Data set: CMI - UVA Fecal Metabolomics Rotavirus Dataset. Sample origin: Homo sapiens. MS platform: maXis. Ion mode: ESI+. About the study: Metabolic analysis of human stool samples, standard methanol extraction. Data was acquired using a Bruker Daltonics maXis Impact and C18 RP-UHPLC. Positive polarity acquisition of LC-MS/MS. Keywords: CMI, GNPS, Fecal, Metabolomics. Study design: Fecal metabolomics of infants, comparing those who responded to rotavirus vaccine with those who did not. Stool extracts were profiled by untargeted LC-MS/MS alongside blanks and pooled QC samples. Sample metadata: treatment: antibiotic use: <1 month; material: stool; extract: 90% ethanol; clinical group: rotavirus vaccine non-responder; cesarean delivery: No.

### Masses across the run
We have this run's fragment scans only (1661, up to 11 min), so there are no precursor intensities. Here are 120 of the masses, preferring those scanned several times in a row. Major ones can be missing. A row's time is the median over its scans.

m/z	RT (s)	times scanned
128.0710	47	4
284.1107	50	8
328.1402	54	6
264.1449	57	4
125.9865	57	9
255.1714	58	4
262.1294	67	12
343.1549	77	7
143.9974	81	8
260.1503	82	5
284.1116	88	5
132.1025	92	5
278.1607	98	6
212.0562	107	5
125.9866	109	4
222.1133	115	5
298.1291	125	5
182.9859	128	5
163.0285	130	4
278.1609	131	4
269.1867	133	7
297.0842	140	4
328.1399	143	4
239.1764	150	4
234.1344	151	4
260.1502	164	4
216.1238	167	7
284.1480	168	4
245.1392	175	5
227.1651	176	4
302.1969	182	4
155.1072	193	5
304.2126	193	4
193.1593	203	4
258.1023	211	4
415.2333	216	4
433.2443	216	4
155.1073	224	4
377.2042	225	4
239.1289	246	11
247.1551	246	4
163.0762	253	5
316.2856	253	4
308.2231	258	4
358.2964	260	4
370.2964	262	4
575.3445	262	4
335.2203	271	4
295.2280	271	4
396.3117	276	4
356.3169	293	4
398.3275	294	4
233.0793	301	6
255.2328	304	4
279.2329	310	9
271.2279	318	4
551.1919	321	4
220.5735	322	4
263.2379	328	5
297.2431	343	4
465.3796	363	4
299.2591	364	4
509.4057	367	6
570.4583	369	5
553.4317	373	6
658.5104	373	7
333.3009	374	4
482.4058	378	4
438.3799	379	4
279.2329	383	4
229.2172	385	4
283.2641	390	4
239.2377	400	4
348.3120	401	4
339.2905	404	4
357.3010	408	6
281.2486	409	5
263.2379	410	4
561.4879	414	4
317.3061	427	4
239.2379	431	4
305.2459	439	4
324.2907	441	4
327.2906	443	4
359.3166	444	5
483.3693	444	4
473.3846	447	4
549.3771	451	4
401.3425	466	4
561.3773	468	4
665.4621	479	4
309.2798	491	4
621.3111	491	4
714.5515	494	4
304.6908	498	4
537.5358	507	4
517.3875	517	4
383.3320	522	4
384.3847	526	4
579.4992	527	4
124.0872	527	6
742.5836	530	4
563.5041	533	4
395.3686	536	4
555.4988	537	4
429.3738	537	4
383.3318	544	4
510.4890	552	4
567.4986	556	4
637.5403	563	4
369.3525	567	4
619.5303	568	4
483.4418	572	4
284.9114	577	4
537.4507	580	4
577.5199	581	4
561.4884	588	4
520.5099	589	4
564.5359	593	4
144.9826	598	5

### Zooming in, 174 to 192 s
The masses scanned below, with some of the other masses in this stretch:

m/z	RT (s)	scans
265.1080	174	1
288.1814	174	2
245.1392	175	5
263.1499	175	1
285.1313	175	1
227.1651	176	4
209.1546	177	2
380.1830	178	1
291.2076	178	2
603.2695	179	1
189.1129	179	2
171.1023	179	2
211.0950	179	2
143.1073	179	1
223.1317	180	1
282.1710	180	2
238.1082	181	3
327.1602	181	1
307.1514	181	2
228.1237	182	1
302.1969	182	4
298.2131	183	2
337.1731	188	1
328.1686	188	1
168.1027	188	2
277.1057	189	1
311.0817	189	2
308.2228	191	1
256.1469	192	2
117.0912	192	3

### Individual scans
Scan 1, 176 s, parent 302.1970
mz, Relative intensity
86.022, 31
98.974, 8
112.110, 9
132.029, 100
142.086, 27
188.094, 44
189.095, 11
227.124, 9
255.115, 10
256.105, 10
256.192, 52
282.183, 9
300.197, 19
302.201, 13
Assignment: C15H28NO5+; most likely C15H27NO5 as [M+H]+. No structure assigned.
Annotated peaks:
256.192: C14H26NO3+ (loss of CH2O2)
142.086: C7H12NO2+
132.029: C4H6NO4+

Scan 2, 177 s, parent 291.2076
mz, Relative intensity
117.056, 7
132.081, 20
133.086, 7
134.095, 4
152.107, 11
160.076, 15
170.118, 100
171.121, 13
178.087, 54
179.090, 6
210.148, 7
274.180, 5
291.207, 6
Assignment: Tentative composition C17H27N2O2+.
Annotated peaks:
291.207: precursor
274.180: C17H24NO2+ (loss of NH3)
178.087: C10H12NO2+
170.118: C9H16NO2+
160.076: C10H10NO+
152.107: C9H14NO+
132.081: C9H10N+

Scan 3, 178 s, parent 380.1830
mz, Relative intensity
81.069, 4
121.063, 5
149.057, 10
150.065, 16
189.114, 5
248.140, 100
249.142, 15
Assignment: [M+H]+ of C18H25N3O6, probably CCCCCC(=O)Cc1cnc2ccn(C3OC(CO)C(O)C3O)c(=O)n12.
Ranked candidates for C18H25N3O6 [M+H]+:
CCCCCC(=O)Cc1cnc2ccn(C3OC(CO)C(O)C3O)c(=O)n12 (0.73)
other (0.27)
Annotated peaks:
248.140: C13H18N3O2+
81.069: C6H9+

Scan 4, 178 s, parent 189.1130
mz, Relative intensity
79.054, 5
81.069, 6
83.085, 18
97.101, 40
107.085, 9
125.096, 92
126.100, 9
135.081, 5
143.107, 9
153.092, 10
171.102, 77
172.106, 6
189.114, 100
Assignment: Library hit: Azelaic acid; C9H16O4; [M+H]+; O=C(O)CCCCCCCC(=O)O.
Annotated peaks:
189.114: precursor
171.102: C9H15O3+ (loss of H2O)
143.107: C8H15O2+ (loss of CH2O2)
135.081: C9H11O+ (loss of 3 H2O)
125.096: C8H13O+ (loss of CH2O2 + H2O)
107.085: C8H11+
97.101: C7H13+ (loss of C2H4O4)
83.085: C6H11+

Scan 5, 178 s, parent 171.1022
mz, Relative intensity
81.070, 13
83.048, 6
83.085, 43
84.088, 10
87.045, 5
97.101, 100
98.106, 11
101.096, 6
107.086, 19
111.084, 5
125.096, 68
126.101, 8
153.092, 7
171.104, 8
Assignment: Appears at about the same time as scan 4, and the two masses fit one molecule, C9H16O4, as [M+H]+ there and [M+H-H2O]+ here. So this ion is probably C9H15O3+.
Ranked candidates for C9H14O3 [M+H]+:
3-butyl-3-methyloxolane-2,5-dione, CCCCC1(C)CC(=O)OC1=O (0.05)
3,3,4,4-tetramethyloxane-2,6-dione, CC1(C)CC(=O)OC(=O)C1(C)C (0.04)
3-methyl-3-propyloxane-2,6-dione, CCCC1(C)CCC(=O)OC1=O (0.03)
other (0.88)
Annotated peaks:
171.104: precursor
153.092: C9H13O2+ (loss of H2O)
125.096: C8H13O+ (loss of CH2O2)
107.086: C8H11+ (loss of CH2O2 + H2O)
101.096: C6H13O+ (loss of C3H2O2)
97.101: C7H13+ (loss of C2H2O3)
87.045: C4H7O2+ (loss of C5H8O)
83.085: C6H11+ (loss of C3H4O3)
81.070: C6H9+ (loss of C3H6O3)

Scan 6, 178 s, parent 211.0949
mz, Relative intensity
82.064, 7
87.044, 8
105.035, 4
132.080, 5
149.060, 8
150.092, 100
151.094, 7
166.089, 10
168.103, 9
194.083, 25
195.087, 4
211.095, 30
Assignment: Tentative composition C9H16NaO4+. This scan alone may not settle the call. Some main peaks are unassigned, so the spectrum may be mixed.

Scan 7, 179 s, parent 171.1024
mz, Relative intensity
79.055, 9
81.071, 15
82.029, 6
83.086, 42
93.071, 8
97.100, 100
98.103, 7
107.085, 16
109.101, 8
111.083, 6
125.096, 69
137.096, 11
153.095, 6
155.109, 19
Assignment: Appears at about the same time as scan 4, and the two masses fit one molecule, C9H16O4, as [M+H]+ there and [M+H-H2O]+ here. So this ion is probably C9H15O3+.

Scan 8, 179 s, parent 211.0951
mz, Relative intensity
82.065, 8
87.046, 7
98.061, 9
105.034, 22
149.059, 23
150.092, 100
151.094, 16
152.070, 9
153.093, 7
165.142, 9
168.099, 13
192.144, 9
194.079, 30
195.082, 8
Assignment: Tentative composition C9H16NaO4+. This scan alone may not settle the call. Some main peaks are unassigned, so the spectrum may be mixed.

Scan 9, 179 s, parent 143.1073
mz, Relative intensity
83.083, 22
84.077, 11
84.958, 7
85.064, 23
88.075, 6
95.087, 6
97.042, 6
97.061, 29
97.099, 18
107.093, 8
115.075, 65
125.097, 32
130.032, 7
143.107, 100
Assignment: The ion is C8H15O2+. This scan alone may not settle the call.
Ranked candidates for C8H14O2 [M+H]+:
ethyl 3-hexenoate, CCC=CCC(=O)OCC (0.29)
ethyl 2-hexenoate, CCCC=CC(=O)OCC (0.12)
4-ethyl-4,5-dimethyloxolan-2-one, CCC1(C)CC(=O)OC1C (0.10)
3-ethyl-5,5-dimethyloxolan-2-one, CCC1CC(C)(C)OC1=O (0.03)
other (0.46)
Annotated peaks:
143.107: precursor
125.097: C8H13O+ (loss of H2O)
115.075: C6H11O2+ (loss of C2H4)
85.064: C5H9O+ (loss of C3H6O)

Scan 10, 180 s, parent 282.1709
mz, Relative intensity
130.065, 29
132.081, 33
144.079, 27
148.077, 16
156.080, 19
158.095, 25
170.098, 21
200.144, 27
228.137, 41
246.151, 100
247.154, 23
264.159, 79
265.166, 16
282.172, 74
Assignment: Losses from the precursor: H2O to 264.159. Small ions: 132.081 C9H10N+.

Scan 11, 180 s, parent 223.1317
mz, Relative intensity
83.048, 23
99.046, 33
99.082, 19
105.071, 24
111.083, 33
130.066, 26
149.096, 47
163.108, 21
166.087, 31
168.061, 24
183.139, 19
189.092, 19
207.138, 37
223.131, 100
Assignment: Small ions: 166.087 C9H12NO2+, 149.096 C10H13O+, 105.071 C8H9+.

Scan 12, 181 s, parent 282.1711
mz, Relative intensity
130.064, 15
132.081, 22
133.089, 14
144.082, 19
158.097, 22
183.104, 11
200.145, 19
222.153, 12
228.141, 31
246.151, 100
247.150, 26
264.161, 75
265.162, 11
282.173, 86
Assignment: Losses from the precursor: 2 H2O to 246.151. Small ions: 132.081 C9H10N+.

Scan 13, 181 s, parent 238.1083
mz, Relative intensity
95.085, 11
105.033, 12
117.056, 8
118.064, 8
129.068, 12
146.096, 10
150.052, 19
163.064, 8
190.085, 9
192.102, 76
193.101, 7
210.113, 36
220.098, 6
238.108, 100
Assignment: The ion is C12H16NO4+.
Annotated peaks:
238.108: precursor
210.113: C11H16NO3+ (loss of CO)
192.102: C11H14NO2+ (loss of CH2O2)
146.096: C10H12N+ (loss of C2H4O4)
105.033: C7H5O+
95.085: C7H11+

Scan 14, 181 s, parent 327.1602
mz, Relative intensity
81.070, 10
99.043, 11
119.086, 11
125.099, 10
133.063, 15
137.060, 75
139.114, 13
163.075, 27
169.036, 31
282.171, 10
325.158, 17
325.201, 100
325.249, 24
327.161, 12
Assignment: The ion is C20H23O4+. Some main peaks are unassigned, so the spectrum may be mixed.

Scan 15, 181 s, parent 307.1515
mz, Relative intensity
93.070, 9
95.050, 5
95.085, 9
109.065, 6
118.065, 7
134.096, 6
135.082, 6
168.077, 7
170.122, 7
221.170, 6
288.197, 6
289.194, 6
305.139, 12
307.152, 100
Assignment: Tentative composition C15H24NaO5+. This scan alone may not settle the call.

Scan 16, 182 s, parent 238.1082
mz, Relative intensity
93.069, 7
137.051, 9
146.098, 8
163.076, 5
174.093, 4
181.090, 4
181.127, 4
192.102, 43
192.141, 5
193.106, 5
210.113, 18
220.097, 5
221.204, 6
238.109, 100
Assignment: The ion is C12H16NO4+.
Annotated peaks:
238.109: precursor
220.097: C12H14NO3+ (loss of H2O)
210.113: C11H16NO3+ (loss of CO)
192.102: C11H14NO2+ (loss of CH2O2)
174.093: C11H12NO+ (loss of CH2O2 + H2O)
163.076: C10H11O2+ (loss of C2H5NO2)
93.069: C7H9+

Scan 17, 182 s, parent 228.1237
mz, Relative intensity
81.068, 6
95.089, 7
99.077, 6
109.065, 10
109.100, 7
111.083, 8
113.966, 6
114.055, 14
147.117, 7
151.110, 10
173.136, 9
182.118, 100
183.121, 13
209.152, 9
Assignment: C11H18NO4+; most likely C11H17NO4 as [M+H]+. No structure assigned.
Annotated peaks:
182.118: C10H16NO2+ (loss of CH2O2)
114.055: C5H8NO2+
109.065: C7H9O+

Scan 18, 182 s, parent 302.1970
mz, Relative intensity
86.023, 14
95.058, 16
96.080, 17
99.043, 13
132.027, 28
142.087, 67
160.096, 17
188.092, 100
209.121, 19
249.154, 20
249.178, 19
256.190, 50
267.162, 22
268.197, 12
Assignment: The ion is C15H28NO5+.
Annotated peaks:
256.190: C14H26NO3+ (loss of CH2O2)
188.092: C8H14NO4+
142.087: C7H12NO2+
96.080: C6H10N+
86.023: C3H4NO2+

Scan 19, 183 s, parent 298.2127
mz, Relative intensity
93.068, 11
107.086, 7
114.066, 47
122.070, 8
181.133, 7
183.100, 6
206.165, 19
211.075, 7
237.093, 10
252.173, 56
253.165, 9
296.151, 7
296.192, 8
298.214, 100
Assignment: Ranked ion formulas (unconfirmed): C15H28N3O3+, score 0.75. The first would be C15H27N3O3 as [M+H]+. If C15H28N3O3+: assigned product ions: 206.165 C12H20N3+, 181.133 C10H17N2O+, 114.066 C4H8N3O+, 107.086 C8H11+.

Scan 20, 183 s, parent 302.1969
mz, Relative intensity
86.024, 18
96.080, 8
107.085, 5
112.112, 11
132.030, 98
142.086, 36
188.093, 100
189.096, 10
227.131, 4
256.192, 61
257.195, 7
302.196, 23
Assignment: C15H28NO5+; most likely C15H27NO5 as [M+H]+. No structure assigned. Likely class: Carboxylic acids and derivatives.
Annotated peaks:
302.196: precursor
188.093: C8H14NO4+
142.086: C7H12NO2+
132.030: C4H6NO4+
112.112: C7H14N+
107.085: C8H11+
86.024: C3H4NO2+

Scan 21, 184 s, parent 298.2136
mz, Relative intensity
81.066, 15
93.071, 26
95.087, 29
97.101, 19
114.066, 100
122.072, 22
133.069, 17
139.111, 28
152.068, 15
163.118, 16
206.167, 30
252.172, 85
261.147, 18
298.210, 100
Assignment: Ranked ion formulas (unconfirmed): C15H28N3O3+, score 0.46. Losses from the precursor: C2H6O to 252.172. Small ions: 114.066 C4H8N3O+, 97.101 C7H13+.

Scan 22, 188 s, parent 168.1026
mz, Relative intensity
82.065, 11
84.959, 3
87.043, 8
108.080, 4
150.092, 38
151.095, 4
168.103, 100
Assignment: C9H14NO2+; most likely C9H13NO2 as [M+H]+. No structure assigned. This scan alone may not settle the call.
Ranked candidates for C9H13NO2 [M+H]+:
CC(=O)C1C(=O)CC(C)N=C1C (0.13)
Ecgonidine, CN1C2CC=C(C(=O)O)C1CC2 (0.03)
other (0.84)
Annotated peaks:
168.103: precursor
150.092: C9H12NO+ (loss of H2O)
108.080: C7H10N+ (loss of C2H4O2)
82.065: C5H8N+ (loss of C4H6O2)

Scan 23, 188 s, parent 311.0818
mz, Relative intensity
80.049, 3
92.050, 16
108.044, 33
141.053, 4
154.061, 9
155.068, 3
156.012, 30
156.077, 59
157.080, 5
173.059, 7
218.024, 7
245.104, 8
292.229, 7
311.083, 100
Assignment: [M+H]+ of C12H14N4O4S, probably Sulfadimethoxine, COc1cc(NS(=O)(=O)c2ccc(N)cc2)nc(OC)n1.
Ranked candidates for C12H14N4O4S [M+H]+:
Sulfadimethoxine, COc1cc(NS(=O)(=O)c2ccc(N)cc2)nc(OC)n1 (0.78)
sulphamoprine, COc1cc(OC)nc(NS(=O)(=O)c2ccc(N)cc2)n1 (0.09)
Sulfadoxine, COc1ncnc(NS(=O)(=O)c2ccc(N)cc2)c1OC (0.05)
other (0.08)
Annotated peaks:
311.083: precursor
245.104: C12H13N4O2+ (loss of H2O2S)
218.024: C6H8N3O4S+ (loss of C6H7N)
156.077: C6H10N3O2+
156.012: C6H6NO2S+
154.061: C6H8N3O2+
108.044: C6H6NO+
92.050: C6H6N+
80.049: C5H6N+

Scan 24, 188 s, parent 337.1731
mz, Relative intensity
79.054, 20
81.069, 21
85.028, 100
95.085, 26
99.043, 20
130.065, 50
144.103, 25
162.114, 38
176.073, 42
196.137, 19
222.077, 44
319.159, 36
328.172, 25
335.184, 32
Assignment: Small ions: 130.065 C9H8N+, 95.085 C7H11+, 85.028 C4H5O2+, 79.054 C6H7+.

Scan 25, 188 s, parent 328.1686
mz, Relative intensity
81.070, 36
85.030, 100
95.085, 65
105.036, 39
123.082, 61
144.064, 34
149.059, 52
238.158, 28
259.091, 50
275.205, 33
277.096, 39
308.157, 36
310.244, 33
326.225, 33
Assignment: Small ions: 95.085 C7H11+, 81.070 C6H9+.

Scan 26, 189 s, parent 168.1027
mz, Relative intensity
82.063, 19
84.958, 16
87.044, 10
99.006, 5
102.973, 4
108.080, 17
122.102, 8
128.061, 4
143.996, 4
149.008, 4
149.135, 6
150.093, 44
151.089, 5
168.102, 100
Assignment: C9H14NO2+; most likely C9H13NO2 as [M+H]+. No structure assigned.

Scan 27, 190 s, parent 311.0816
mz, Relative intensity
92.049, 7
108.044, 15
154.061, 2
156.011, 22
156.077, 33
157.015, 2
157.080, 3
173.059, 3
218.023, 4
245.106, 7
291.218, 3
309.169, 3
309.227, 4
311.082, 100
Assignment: [M+H]+ of C12H14N4O4S, probably Sulfadimethoxine, COc1cc(NS(=O)(=O)c2ccc(N)cc2)nc(OC)n1.
Ranked candidates for C12H14N4O4S [M+H]+:
Sulfadimethoxine, COc1cc(NS(=O)(=O)c2ccc(N)cc2)nc(OC)n1 (0.78)
sulphamoprine, COc1cc(OC)nc(NS(=O)(=O)c2ccc(N)cc2)n1 (0.09)
Sulfadoxine, COc1ncnc(NS(=O)(=O)c2ccc(N)cc2)c1OC (0.05)
other (0.08)
Annotated peaks:
311.082: precursor
218.023: C6H8N3O4S+ (loss of C6H7N)
156.077: C6H10N3O2+
156.011: C6H6NO2S+
154.061: C6H8N3O2+
108.044: C6H6NO+
92.049: C6H6N+

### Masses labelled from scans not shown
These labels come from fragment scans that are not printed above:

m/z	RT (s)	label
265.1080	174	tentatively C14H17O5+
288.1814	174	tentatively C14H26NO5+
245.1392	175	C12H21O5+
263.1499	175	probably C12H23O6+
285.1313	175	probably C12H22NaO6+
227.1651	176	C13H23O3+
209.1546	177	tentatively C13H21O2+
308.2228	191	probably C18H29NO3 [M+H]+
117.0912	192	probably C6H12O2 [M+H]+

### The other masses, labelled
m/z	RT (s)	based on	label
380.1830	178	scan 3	likely CCCCCC(=O)Cc1cnc2ccn(C3OC(CO)C(O)C3O)c(=O)n12, C18H25N3O6 [M+H]+
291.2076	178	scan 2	tentatively C17H27N2O2+
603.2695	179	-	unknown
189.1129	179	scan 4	putatively Azelaic acid, C9H16O4 [M+H]+
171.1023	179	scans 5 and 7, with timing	probably [M+H-H2O]+ of the molecule that gives 189.1129 (putatively Azelaic acid)
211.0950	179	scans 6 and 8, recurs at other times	tentatively C9H16NaO4+ (the spectrum may be mixed) (perhaps background, or a peak's tail)
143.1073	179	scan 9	probably C8H15O2+
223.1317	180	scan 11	unknown
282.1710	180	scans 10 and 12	unknown
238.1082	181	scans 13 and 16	C12H16NO4+
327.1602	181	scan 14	probably C20H23O4+ (the spectrum may be mixed)
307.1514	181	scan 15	tentatively C15H24NaO5+
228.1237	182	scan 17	probably C11H17NO4 [M+H]+
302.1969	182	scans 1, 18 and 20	probably C15H27NO5 [M+H]+
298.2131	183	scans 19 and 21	unknown
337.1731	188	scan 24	unknown
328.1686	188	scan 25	unknown
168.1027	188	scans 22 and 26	probably C9H13NO2 [M+H]+
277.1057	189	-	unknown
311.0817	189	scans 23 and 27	likely Sulfadimethoxine, C12H14N4O4S [M+H]+, often an added standard
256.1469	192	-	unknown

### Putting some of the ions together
- At 179 s, 2 masses probably come from one molecule, putatively Azelaic acid (C9H16O4): 189.1129 [M+H]+ and 171.1023 [M+H-H2O]+.